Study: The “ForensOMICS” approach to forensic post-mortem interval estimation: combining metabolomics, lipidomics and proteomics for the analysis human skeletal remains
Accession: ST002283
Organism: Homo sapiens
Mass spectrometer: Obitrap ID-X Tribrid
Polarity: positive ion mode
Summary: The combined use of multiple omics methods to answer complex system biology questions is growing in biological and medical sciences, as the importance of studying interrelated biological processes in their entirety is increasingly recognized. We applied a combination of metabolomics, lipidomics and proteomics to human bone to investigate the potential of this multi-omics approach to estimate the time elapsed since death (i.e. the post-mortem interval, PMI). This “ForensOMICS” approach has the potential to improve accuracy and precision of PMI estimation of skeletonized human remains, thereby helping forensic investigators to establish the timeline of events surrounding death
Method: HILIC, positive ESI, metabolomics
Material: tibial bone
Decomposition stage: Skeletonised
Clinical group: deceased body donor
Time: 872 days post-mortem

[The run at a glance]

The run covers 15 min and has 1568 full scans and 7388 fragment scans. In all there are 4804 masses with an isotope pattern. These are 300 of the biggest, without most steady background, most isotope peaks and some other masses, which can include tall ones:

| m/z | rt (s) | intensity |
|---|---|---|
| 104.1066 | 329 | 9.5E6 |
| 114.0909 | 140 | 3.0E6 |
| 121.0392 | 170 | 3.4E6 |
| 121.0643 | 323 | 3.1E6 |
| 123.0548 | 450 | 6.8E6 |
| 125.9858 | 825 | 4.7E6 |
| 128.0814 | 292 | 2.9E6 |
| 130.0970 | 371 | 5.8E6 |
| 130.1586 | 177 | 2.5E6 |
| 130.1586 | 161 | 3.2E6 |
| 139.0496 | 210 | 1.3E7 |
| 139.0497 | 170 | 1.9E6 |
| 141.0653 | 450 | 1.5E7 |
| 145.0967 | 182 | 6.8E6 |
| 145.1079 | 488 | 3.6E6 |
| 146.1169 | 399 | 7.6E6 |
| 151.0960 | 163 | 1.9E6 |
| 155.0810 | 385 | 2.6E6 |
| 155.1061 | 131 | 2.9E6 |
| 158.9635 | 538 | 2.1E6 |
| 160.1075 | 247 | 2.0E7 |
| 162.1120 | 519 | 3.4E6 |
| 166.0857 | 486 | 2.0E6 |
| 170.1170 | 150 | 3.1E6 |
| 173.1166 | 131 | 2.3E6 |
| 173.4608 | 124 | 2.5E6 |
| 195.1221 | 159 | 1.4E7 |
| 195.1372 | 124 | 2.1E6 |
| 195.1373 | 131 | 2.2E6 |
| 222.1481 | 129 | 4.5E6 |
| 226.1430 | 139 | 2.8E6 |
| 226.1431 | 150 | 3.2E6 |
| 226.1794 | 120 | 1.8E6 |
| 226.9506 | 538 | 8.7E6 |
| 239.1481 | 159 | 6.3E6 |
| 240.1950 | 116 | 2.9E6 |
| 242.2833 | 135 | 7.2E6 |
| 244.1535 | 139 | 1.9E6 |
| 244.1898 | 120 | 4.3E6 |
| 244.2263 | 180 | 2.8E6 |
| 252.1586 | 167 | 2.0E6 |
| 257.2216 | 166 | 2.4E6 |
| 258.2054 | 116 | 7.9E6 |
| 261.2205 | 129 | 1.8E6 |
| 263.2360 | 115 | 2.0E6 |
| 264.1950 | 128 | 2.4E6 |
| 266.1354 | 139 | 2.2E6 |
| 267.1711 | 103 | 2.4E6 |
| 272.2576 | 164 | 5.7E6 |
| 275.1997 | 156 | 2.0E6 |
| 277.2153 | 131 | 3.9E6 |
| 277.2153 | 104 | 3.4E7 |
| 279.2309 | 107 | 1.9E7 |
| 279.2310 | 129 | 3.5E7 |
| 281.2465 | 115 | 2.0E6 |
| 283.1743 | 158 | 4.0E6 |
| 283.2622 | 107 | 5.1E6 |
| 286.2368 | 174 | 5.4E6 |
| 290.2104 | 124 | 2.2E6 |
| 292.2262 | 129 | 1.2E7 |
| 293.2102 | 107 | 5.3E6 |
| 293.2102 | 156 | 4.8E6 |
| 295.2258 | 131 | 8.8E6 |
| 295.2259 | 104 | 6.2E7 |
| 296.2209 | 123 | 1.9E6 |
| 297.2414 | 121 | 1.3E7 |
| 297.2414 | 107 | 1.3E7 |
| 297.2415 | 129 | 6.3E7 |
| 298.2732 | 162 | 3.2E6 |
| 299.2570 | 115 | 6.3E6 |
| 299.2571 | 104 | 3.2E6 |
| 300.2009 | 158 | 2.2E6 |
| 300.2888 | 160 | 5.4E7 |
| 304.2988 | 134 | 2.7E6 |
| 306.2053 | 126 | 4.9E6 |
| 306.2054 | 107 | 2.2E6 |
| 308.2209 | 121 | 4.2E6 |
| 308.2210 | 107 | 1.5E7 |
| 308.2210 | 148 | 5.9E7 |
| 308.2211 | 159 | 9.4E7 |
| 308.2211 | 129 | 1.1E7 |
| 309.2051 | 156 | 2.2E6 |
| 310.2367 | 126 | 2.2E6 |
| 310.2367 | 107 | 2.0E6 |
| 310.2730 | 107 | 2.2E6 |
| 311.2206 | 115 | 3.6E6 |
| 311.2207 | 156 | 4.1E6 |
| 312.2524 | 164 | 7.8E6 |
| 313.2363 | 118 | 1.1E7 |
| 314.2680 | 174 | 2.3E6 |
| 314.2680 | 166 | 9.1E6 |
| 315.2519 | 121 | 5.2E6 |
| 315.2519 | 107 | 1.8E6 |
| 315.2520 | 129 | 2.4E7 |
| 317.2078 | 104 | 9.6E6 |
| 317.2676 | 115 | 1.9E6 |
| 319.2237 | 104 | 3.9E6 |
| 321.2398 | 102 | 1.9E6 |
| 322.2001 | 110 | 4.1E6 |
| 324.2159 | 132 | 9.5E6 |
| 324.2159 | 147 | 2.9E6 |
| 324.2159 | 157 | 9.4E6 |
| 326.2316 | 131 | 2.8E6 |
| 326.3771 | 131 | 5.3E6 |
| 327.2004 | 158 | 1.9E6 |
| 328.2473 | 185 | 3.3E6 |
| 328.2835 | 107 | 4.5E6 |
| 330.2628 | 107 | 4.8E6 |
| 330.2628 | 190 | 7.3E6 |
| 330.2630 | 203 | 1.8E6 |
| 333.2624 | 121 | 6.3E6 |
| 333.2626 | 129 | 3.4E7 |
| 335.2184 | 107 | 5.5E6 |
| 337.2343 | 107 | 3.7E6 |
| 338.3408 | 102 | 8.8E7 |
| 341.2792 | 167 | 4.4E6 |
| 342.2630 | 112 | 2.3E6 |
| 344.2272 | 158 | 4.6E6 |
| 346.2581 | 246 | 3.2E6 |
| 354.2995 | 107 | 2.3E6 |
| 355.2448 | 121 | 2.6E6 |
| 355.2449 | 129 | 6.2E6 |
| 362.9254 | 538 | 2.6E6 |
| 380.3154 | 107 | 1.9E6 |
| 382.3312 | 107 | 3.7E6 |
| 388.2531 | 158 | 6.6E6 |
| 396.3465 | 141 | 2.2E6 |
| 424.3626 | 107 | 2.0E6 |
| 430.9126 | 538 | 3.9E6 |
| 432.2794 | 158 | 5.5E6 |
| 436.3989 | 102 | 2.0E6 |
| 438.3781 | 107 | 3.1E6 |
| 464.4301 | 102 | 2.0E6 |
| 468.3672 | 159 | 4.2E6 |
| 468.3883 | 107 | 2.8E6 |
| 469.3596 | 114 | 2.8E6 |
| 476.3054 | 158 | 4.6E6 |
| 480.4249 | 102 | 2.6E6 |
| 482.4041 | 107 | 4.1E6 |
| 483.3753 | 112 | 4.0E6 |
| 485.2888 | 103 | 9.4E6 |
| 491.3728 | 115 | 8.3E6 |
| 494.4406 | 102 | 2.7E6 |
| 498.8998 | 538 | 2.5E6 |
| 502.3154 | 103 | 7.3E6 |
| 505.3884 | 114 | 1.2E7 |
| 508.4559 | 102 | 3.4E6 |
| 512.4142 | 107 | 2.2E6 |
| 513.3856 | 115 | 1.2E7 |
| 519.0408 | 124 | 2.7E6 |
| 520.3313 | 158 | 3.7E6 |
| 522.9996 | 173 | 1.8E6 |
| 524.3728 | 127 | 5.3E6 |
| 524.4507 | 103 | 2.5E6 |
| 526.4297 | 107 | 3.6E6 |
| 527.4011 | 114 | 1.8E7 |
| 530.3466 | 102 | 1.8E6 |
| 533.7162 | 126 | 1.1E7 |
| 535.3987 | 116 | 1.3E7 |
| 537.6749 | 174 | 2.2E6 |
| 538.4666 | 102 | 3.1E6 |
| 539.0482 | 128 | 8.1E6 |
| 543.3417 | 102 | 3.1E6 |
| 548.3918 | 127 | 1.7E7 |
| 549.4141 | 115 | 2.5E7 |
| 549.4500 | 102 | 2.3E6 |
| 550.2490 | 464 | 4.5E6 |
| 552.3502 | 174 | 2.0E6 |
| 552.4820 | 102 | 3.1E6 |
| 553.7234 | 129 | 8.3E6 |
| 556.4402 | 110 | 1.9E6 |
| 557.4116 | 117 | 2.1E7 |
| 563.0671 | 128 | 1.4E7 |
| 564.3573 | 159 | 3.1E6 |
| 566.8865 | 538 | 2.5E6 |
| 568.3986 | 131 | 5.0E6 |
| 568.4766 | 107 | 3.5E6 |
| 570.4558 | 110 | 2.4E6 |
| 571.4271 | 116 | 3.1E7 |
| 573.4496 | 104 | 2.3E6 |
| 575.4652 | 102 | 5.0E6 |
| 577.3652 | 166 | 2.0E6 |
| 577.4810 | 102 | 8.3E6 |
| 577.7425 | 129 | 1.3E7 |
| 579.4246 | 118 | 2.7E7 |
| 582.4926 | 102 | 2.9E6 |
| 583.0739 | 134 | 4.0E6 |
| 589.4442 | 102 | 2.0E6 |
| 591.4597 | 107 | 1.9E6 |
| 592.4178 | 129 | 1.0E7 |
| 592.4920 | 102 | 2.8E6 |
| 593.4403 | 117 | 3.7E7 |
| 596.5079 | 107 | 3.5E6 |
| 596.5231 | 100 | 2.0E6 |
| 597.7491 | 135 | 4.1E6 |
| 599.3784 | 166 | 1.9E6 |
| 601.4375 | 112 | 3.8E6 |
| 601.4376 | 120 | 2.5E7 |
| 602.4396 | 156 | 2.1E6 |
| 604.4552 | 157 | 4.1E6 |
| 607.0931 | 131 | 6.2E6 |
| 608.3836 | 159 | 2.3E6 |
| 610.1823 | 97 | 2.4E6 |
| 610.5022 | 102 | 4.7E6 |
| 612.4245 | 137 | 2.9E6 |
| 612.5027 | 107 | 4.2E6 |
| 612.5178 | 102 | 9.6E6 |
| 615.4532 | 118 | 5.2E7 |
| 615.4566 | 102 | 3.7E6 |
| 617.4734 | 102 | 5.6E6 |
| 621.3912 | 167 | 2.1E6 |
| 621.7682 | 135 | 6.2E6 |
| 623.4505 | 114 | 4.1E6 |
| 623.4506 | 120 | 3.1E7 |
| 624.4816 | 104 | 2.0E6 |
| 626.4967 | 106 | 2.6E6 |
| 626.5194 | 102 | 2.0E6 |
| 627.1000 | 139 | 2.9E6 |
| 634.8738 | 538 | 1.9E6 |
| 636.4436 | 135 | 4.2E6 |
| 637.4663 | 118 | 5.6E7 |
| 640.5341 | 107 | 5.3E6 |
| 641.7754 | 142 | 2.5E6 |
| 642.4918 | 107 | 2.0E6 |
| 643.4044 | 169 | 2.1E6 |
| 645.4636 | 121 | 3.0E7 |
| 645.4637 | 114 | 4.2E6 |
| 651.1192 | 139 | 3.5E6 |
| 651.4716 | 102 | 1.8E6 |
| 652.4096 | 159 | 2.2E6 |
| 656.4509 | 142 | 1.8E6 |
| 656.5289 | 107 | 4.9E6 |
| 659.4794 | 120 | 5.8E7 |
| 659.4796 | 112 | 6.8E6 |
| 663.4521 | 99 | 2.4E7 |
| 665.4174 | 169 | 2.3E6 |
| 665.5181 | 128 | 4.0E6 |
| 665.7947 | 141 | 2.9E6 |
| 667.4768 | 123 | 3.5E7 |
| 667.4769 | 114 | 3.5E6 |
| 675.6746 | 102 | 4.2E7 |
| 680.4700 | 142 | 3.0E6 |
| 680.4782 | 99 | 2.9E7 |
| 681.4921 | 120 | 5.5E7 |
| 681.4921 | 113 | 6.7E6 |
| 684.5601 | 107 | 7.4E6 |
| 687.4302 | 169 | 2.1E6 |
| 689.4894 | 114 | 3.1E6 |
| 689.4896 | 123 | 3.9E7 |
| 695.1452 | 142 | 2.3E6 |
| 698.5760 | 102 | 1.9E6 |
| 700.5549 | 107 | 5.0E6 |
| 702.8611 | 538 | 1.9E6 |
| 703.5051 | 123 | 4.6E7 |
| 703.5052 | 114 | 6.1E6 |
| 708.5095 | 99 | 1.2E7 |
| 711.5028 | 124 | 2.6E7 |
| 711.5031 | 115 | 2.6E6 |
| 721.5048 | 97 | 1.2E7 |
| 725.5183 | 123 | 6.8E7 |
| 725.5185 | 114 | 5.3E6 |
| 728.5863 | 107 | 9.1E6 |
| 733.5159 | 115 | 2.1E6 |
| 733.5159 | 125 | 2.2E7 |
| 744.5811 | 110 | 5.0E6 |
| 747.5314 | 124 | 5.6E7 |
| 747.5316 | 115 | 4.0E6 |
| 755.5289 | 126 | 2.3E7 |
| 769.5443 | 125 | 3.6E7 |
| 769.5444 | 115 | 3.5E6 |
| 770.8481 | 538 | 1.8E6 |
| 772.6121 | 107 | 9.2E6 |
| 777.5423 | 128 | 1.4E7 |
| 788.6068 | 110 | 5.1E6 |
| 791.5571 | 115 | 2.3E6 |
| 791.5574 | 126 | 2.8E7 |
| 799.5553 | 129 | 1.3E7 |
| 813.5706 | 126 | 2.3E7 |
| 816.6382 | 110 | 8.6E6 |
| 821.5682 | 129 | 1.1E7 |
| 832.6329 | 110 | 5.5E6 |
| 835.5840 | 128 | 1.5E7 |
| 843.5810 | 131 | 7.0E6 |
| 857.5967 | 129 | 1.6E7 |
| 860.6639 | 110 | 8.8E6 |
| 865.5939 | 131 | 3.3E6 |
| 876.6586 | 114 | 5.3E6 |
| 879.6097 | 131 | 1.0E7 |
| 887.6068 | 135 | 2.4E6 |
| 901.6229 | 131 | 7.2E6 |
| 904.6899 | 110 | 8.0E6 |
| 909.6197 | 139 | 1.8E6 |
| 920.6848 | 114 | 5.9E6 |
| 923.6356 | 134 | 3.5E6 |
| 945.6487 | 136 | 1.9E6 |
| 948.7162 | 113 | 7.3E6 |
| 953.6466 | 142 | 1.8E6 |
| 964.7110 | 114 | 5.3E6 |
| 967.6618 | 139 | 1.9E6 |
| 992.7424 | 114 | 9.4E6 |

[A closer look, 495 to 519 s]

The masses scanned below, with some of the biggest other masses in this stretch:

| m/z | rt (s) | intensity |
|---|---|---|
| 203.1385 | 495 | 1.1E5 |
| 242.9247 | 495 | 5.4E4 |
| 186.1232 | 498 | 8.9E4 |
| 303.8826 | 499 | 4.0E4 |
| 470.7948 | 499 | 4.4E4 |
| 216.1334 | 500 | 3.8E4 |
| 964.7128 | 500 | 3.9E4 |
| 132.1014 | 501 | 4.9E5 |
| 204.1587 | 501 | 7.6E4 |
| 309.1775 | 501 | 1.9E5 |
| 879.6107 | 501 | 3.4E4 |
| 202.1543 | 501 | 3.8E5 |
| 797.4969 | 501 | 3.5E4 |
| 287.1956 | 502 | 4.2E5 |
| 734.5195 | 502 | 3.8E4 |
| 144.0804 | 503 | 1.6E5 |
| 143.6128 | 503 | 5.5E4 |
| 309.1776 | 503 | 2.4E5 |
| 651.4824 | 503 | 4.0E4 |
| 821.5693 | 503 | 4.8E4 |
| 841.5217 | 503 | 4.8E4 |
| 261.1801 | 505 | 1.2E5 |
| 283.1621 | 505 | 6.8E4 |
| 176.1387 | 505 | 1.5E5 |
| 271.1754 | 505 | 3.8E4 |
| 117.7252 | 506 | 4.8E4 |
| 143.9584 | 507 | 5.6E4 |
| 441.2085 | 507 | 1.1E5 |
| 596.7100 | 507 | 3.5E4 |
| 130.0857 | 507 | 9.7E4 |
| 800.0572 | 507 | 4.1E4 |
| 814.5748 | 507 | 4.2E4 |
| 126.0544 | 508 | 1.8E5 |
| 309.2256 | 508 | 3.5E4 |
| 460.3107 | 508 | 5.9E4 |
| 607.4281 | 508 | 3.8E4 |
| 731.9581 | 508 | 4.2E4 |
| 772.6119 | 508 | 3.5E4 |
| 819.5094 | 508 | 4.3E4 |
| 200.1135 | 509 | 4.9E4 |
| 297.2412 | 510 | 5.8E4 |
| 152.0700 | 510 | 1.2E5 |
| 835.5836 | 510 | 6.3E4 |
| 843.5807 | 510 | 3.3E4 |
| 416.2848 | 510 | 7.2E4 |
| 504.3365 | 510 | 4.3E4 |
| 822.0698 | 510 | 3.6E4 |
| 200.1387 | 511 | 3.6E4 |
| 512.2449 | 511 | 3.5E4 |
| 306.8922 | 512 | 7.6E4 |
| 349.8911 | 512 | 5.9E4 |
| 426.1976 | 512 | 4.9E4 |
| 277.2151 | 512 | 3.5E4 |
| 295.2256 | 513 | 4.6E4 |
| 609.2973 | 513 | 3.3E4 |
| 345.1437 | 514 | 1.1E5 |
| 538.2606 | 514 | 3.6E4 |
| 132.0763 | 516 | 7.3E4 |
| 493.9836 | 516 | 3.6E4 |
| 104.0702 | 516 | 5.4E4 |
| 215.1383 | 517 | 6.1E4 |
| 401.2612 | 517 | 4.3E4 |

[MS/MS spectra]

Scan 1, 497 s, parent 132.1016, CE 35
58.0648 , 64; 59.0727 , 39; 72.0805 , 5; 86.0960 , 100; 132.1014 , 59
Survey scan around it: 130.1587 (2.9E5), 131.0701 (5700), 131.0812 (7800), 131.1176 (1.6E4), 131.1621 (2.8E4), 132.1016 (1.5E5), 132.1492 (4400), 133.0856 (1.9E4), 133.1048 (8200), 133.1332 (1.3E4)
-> Likely formula C6H13NO2 ([M+H]+, ion C6H14NO2+). (p = 0.90).
Structure candidates for C6H13NO2 [M+H]+, most likely first:
  0.12 Alanine betaine, CC(C(=O)[O-])[N+](C)(C)C
  0.06 Leucine, CC(C)CC(N)C(=O)O
  0.06 Isoleucine, CCC(C)C(N)C(=O)O
  0.76 not listed
Peaks:
  132.1014: C6H14NO2+ (precursor)
  86.0960: C5H12N+ (CH2O2 lost)
  72.0805: C4H10N+ (C2H4O2 lost)
  58.0648: C3H8N+ (C3H6O2 lost)

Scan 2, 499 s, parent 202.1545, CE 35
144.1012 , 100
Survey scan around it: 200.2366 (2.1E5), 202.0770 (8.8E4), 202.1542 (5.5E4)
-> Ion formula C9H20N3O2+; adduct and structure open. (p = 0.97).
Peaks:
  144.1012: C7H14NO2+ (C2H6N2 lost)

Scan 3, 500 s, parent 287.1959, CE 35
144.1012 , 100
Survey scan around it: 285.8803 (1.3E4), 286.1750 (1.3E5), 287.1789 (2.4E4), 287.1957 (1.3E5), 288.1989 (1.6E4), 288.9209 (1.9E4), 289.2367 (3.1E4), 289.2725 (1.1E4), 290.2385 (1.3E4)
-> Ion formula C14H27N2O4+; adduct and structure open. (p = 0.97).
Peaks:
  144.1012: C7H14NO2+

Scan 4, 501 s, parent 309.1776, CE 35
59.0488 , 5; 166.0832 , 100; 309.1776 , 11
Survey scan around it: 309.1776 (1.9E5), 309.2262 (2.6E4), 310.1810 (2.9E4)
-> Ion formula C14H26N2NaO4+; adduct and structure open. Another ion of the same compound would help confirm this. (p = 0.91).
Peaks:
  309.1776: C14H26N2NaO4+ (precursor)
  166.0832: C7H13NNaO2+
  59.0488: C3H7O+

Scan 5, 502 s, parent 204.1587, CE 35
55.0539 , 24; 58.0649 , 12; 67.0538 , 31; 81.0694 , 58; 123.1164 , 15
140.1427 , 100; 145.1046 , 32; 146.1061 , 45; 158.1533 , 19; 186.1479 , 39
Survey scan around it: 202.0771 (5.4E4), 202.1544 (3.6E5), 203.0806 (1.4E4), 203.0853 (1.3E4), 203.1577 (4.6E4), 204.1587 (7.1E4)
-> Likely formula C10H21NO3 ([M+H]+, ion C10H22NO3+). (p = 0.97). Class: Carboxylic acids and derivatives.
Structure candidates for C10H21NO3 [M+H]+, most likely first:
  0.09 CC(O)CCCCCCC(N)C(=O)O (in silico)
  0.07 2-amino-3-hydroxydecanoic acid, CCCCCCCC(O)C(N)C(=O)O
  0.03 CCCCCCC(O)CC(N)C(=O)O (in silico)
  0.81 not listed
Peaks:
  186.1479: C10H20NO2+ (H2O lost)
  158.1533: C9H20NO+ (CH2O2 lost)
  140.1427: C9H18N+ (CH2O2 + H2O lost)
  123.1164: C9H15+
  81.0694: C6H9+
  67.0538: C5H7+
  58.0649: C3H8N+
  55.0539: C4H7+

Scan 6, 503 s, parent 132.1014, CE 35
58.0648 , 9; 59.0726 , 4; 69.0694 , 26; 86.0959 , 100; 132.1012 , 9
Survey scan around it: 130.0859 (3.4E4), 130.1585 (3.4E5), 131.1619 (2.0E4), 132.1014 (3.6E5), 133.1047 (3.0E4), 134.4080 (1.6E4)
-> [M+H]+ of C6H13NO2; a weak lead is Isoleucine, CCC(C)C(N)C(=O)O or something close to it. (p = 0.51).
Structure candidates for C6H13NO2 [M+H]+, most likely first:
  0.37 Isoleucine, CCC(C)C(N)C(=O)O
  0.63 not listed
Peaks:
  132.1012: C6H14NO2+ (precursor)
  86.0959: C5H12N+ (CH2O2 lost)
  69.0694: C5H9+ (CH5NO2 lost)
  58.0648: C3H8N+ (C3H6O2 lost)

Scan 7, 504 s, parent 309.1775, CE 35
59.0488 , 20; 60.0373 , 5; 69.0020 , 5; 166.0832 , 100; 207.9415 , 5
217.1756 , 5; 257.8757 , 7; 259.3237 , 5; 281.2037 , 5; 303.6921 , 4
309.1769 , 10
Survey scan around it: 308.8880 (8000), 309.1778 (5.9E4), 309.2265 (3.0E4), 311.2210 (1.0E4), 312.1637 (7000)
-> Ion formula C14H26N2NaO4+; adduct and structure open. Another ion of the same compound would help confirm this. (p = 0.91).
Peaks:
  309.1769: C14H26N2NaO4+ (precursor)
  166.0832: C7H13NNaO2+
  59.0488: C3H7O+

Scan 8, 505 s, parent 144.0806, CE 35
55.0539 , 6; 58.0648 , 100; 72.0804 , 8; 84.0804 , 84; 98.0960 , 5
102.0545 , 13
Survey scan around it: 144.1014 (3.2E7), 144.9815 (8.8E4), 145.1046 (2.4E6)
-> Tentative composition C10H10N+. The spectrum may be mixed.

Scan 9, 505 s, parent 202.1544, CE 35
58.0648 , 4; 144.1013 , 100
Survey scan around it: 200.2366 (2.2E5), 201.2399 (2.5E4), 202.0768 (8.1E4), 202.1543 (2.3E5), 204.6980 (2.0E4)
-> Ion formula C9H20N3O2+; adduct and structure open. (p = 0.97).
Peaks:
  144.1013: C7H14NO2+ (C2H6N2 lost)
  58.0648: C3H8N+

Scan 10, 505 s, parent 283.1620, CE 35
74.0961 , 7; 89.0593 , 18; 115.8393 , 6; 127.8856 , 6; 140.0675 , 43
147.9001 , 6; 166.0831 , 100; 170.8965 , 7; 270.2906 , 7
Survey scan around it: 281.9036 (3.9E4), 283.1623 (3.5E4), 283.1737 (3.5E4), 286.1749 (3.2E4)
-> Ion formula C12H24N2NaO4+; adduct and structure open. Another ion of the same compound would help confirm this. (p = 0.95).
Peaks:
  166.0831: C7H13NNaO2+
  140.0675: C5H11NNaO2+
  89.0593: C4H9O2+
  74.0961: C4H12N+

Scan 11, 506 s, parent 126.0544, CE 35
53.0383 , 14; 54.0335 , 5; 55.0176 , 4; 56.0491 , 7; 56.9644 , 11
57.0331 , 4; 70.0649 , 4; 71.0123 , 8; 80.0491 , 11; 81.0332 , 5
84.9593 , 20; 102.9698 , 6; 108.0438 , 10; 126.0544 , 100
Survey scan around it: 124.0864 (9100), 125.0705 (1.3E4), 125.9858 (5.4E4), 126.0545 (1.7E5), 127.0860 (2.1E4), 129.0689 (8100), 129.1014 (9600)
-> Likely formula C6H7NO2 ([M+H]+, ion C6H8NO2+). (p = 0.80).
Structure candidates for C6H7NO2 [M+H]+, most likely first:
  0.09 7-methyl-4H-1,4-oxazepin-5-one, CC1=CC(=O)NC=CO1
  0.06 2-methyl-4H-1,4-oxazepin-5-one, CC1=CNC(=O)C=CO1
  0.04 Cc1occc(=O)c1N (in silico)
  0.03 2-methyl-1,4-oxazepin-6-ol, CC1=CN=CC(O)=CO1
  0.03 Cc1c(N)occc1=O (in silico)
  0.75 not listed
Peaks:
  126.0544: C6H8NO2+ (precursor)
  108.0438: C6H6NO+ (H2O lost)
  81.0332: C5H5O+ (CH3NO lost)
  80.0491: C5H6N+ (CH2O2 lost)
  71.0123: C3H3O2+ (C3H5N lost)
  70.0649: C4H8N+ (C2O2 lost)
  57.0331: C3H5O+ (C3H3NO lost)
  56.0491: C3H6N+ (C3H2O2 lost)
  55.0176: C3H3O+ (C3H5NO lost)
  54.0335: C3H4N+ (C3H4O2 lost)
  53.0383: C4H5+ (C2H3NO2 lost)

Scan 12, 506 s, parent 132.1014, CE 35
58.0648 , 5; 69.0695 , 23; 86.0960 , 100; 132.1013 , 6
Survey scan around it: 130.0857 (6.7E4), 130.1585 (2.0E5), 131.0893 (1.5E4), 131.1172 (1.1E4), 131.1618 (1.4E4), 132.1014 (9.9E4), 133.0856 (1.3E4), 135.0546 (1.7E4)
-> [M+H]+ of C6H13NO2; a weak lead is Isoleucine, CCC(C)C(N)C(=O)O or something close to it. (p = 0.53). Class: Carboxylic acids and derivatives.
Peaks:
  132.1013: C6H14NO2+ (precursor)
  86.0960: C5H12N+ (CH2O2 lost)
  69.0695: C5H9+ (CH5NO2 lost)
  58.0648: C3H8N+ (C3H6O2 lost)

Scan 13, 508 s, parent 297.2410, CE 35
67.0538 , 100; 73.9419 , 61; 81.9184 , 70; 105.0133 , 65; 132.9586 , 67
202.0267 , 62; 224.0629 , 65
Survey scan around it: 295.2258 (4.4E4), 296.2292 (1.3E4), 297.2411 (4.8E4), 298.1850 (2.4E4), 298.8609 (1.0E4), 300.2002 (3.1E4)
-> Ion formula C18H33O3+; adduct and structure open. This scan alone may not settle the call. Some main peaks are unassigned, so the spectrum may be mixed.

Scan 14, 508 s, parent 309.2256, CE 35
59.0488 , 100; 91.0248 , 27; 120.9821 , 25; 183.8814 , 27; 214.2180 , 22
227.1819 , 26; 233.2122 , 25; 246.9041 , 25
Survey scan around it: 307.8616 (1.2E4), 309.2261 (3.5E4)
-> Tentative composition C15H33O6+. This scan alone may not settle the call. Some main peaks are unassigned, so the spectrum may be mixed.

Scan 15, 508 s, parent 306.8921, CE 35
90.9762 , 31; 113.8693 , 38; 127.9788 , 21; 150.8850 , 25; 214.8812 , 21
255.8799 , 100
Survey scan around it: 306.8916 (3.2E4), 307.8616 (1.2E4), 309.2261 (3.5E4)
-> Likely inorganic or metal-containing ion. (p = 0.80)

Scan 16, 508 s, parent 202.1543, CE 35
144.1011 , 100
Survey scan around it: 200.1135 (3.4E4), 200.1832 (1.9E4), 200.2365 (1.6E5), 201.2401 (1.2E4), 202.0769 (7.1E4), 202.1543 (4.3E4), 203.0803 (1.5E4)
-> Tentative composition C9H20N3O2+. (p = 0.89) The spectrum may be mixed.
Peaks:
  144.1011: C7H14NO2+ (C2H6N2 lost)

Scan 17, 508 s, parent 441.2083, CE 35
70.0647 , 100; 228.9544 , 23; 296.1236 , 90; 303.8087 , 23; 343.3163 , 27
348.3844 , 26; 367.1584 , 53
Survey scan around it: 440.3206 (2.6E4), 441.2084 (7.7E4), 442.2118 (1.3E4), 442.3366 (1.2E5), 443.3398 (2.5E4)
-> Tentative composition C18H29N6O7+. Another ion of the same compound would help confirm this. (p = 0.72).
Peaks:
  367.1584: C16H23N4O6+ (C2H6N2O lost)
  70.0647: C4H8N+

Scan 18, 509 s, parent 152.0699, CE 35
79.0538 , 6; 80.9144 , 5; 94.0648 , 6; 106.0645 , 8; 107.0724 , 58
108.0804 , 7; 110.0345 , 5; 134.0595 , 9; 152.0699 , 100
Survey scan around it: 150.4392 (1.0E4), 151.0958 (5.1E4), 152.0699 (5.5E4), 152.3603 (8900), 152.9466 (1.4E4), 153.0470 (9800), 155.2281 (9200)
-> Likely formula C8H9NO2 ([M+H]+, ion C8H10NO2+). (p = 0.87).
Peaks:
  152.0699: C8H10NO2+ (precursor)
  134.0595: C8H8NO+ (H2O lost)
  108.0804: C7H10N+ (CO2 lost)
  107.0724: C7H9N+•
  106.0645: C7H8N+ (CH2O2 lost)
  94.0648: C6H8N+ (C2H2O2 lost)
  79.0538: C6H7+ (C2H3NO2 lost)

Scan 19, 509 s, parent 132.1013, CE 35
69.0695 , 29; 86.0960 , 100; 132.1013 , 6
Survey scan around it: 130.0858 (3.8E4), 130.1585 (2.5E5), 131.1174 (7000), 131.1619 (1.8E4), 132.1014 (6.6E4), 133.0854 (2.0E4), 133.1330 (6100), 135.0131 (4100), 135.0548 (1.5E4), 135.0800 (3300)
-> Likely formula C6H13NO2 ([M+H]+, ion C6H14NO2+). (p = 0.99). Class: Carboxylic acids and derivatives.
Structure candidates for C6H13NO2 [M+H]+, most likely first:
  0.22 Isoleucine, CCC(C)C(N)C(=O)O
  0.07 Norleucine, CCCCC(N)C(=O)O
  0.71 not listed
Peaks:
  132.1013: C6H14NO2+ (precursor)
  86.0960: C5H12N+ (CH2O2 lost)
  69.0695: C5H9+ (CH5NO2 lost)

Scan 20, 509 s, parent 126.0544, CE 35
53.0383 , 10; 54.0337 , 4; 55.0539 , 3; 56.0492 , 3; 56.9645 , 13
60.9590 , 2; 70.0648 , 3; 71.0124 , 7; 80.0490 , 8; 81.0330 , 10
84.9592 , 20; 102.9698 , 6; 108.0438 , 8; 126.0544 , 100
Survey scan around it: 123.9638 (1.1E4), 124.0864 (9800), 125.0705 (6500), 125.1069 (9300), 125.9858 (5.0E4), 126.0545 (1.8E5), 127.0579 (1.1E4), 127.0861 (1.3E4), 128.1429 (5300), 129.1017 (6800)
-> Likely formula C6H7NO2 ([M+H]+, ion C6H8NO2+). (p = 0.79).
Structure candidates for C6H7NO2 [M+H]+, most likely first:
  0.09 7-methyl-4H-1,4-oxazepin-5-one, CC1=CC(=O)NC=CO1
  0.06 2-methyl-4H-1,4-oxazepin-5-one, CC1=CNC(=O)C=CO1
  0.04 Cc1occc(=O)c1N (in silico)
  0.03 2-methyl-1,4-oxazepin-6-ol, CC1=CN=CC(O)=CO1
  0.03 Cc1c(N)occc1=O (in silico)
  0.75 not listed
Peaks:
  126.0544: C6H8NO2+ (precursor)
  108.0438: C6H6NO+ (H2O lost)
  81.0330: C5H5O+ (CH3NO lost)
  80.0490: C5H6N+ (CH2O2 lost)
  71.0124: C3H3O2+ (C3H5N lost)
  70.0648: C4H8N+ (C2O2 lost)
  56.0492: C3H6N+ (C3H2O2 lost)
  55.0539: C4H7+ (C2HNO2 lost)
  54.0337: C3H4N+ (C3H4O2 lost)
  53.0383: C4H5+ (C2H3NO2 lost)

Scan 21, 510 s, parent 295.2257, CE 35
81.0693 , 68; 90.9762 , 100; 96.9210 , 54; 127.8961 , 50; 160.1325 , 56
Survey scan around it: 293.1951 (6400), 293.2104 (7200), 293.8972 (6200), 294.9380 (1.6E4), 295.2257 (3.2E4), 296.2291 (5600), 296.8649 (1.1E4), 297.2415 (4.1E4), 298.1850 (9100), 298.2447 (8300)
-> Tentative composition C18H31O3+. Some main peaks are unassigned, so the spectrum may be mixed.

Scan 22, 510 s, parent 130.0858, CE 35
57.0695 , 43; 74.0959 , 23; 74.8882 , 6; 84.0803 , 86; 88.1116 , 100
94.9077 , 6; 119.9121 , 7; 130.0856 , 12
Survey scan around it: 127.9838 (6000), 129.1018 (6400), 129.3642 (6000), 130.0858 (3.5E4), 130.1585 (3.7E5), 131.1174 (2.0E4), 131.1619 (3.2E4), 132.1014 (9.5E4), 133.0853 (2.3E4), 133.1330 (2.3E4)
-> Ion formula C6H12NO2+; adduct and structure open. (p = 0.94) The spectrum may be mixed.
Peaks:
  130.0856: C6H12NO2+ (precursor)
  84.0803: C5H10N+ (CH2O2 lost)
  74.0959: C4H12N+ (C2O2 lost)
  57.0695: C4H9+ (C2H3NO2 lost)

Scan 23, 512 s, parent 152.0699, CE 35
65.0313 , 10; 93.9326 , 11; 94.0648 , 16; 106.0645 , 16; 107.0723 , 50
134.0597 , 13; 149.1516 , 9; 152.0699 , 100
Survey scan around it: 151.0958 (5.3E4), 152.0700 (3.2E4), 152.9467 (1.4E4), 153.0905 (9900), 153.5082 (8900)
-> Ion formula C8H10NO2+; adduct and structure open. (p = 1.00).
Peaks:
  152.0699: C8H10NO2+ (precursor)
  134.0597: C8H8NO+ (H2O lost)
  107.0723: C7H9N+•
  106.0645: C7H8N+ (CH2O2 lost)
  94.0648: C6H8N+ (C2H2O2 lost)

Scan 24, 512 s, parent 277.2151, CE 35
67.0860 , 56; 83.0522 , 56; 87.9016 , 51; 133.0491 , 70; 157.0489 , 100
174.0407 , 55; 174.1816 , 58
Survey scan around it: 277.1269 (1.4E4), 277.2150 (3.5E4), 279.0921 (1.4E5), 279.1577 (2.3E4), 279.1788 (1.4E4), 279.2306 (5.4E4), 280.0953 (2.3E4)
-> Tentative composition C18H29O2+. Another ion of the same compound would help confirm this. Some main peaks are unassigned, so the spectrum may be mixed.

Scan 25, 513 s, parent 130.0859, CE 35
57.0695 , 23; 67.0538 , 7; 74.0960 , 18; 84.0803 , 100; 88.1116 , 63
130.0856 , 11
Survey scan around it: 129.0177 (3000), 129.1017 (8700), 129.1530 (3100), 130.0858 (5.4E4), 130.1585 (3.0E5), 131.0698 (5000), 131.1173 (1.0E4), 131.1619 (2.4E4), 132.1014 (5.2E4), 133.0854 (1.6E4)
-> Likely formula C6H11NO2 ([M+H]+, ion C6H12NO2+). (p = 0.92).
Structure candidates for C6H11NO2 [M+H]+, most likely first:
  0.04 2-iminohexanoic acid, CCCCC(=N)C(=O)O
  0.04 2-imino-3-methylpentanoic acid, CCC(C)C(=N)C(=O)O
  0.03 Pipecolic acid, O=C(O)C1CCCCN1
  0.89 not listed
Peaks:
  130.0856: C6H12NO2+ (precursor)
  84.0803: C5H10N+ (CH2O2 lost)
  74.0960: C4H12N+ (C2O2 lost)
  67.0538: C5H7+ (CH5NO2 lost)
  57.0695: C4H9+ (C2H3NO2 lost)

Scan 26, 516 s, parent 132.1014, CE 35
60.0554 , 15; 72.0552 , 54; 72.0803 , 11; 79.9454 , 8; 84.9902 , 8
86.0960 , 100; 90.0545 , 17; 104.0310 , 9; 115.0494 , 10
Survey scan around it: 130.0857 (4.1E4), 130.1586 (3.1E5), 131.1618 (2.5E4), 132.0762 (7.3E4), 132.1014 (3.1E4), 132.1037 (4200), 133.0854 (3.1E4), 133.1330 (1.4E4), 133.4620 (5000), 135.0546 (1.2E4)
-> Likely formula C6H13NO2 ([M+H]+, ion C6H14NO2+). (p = 0.96). Class: Carboxylic acids and derivatives.
Peaks:
  90.0545: C3H8NO2+ (C3H6 lost)
  86.0960: C5H12N+ (CH2O2 lost)
  72.0803: C4H10N+ (C2H4O2 lost)

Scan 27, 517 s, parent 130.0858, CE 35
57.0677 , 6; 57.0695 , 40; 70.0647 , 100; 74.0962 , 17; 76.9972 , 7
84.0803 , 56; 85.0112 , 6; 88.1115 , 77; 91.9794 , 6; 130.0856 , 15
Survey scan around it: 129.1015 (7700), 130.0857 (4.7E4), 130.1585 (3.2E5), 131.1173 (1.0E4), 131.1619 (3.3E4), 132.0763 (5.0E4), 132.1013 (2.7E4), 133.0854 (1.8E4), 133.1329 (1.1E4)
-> Likely formula C6H11NO2 ([M+H]+, ion C6H12NO2+). (p = 0.91).
Structure candidates for C6H11NO2 [M+H]+, most likely first:
  0.04 2-iminohexanoic acid, CCCCC(=N)C(=O)O
  0.04 2-imino-3-methylpentanoic acid, CCC(C)C(=N)C(=O)O
  0.03 Pipecolic acid, O=C(O)C1CCCCN1
  0.89 not listed
Peaks:
  130.0856: C6H12NO2+ (precursor)
  84.0803: C5H10N+ (CH2O2 lost)
  74.0962: C4H12N+ (C2O2 lost)
  70.0647: C4H8N+ (C2H4O2 lost)
  57.0695: C4H9+ (C2H3NO2 lost)

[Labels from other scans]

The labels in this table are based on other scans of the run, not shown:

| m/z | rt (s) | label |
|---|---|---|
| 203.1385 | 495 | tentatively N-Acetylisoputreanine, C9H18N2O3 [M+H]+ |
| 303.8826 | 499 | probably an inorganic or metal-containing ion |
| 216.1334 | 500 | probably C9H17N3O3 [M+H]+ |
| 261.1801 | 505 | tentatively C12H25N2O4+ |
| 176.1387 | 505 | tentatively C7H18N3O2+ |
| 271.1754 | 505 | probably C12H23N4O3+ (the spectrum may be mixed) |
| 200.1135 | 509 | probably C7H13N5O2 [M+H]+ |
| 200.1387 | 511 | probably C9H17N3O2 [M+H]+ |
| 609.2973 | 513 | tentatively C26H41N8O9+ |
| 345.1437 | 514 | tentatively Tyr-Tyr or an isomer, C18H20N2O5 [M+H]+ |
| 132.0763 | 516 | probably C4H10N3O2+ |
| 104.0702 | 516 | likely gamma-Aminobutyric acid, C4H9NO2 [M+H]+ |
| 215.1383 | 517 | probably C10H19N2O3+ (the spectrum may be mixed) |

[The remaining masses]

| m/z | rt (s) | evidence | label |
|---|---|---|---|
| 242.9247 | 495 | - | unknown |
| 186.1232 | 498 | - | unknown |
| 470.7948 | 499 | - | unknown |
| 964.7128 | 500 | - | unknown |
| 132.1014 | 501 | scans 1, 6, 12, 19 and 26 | tentatively Isoleucine or an isomer, C6H13NO2 [M+H]+ |
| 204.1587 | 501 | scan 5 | probably C10H21NO3 [M+H]+ |
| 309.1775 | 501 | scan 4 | probably C14H26N2NaO4+ |
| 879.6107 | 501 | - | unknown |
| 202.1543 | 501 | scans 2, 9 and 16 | C9H20N3O2+ |
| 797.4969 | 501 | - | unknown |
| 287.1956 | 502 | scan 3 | C14H27N2O4+ |
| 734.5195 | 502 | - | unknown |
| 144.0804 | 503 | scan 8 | tentatively C10H10N+ (the spectrum may be mixed) |
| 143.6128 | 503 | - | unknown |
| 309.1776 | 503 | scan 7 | probably C14H26N2NaO4+ |
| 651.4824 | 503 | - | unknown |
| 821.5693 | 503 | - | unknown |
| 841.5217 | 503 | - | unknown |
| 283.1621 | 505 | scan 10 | probably C12H24N2NaO4+ |
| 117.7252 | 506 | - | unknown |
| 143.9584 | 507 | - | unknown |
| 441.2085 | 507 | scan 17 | tentatively C18H29N6O7+ |
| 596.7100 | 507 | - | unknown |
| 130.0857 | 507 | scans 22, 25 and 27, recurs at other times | probably C6H11NO2 [M+H]+ (perhaps background, or a peak's tail) |
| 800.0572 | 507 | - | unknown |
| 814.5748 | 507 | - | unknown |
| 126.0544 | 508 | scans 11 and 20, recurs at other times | probably C6H7NO2 [M+H]+ (perhaps background, or a peak's tail) |
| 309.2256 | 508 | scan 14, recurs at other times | tentatively C15H33O6+ (the spectrum may be mixed) (perhaps background, or a peak's tail) |
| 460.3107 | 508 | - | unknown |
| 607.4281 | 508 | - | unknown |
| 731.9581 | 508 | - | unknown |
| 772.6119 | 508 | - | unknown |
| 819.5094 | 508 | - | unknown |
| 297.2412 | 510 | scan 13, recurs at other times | probably C18H33O3+ (the spectrum may be mixed) (perhaps background, or a peak's tail) |
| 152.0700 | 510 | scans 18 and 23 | probably C8H9NO2 [M+H]+ |
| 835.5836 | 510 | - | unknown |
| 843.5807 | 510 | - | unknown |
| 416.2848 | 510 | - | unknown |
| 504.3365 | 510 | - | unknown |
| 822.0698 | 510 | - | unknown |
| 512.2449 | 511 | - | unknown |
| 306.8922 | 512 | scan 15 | probably an inorganic or metal-containing ion |
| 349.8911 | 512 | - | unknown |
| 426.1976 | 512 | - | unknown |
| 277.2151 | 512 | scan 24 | tentatively C18H29O2+ (the spectrum may be mixed) |
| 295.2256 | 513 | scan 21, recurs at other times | tentatively C18H31O3+ (the spectrum may be mixed) (perhaps background, or a peak's tail) |
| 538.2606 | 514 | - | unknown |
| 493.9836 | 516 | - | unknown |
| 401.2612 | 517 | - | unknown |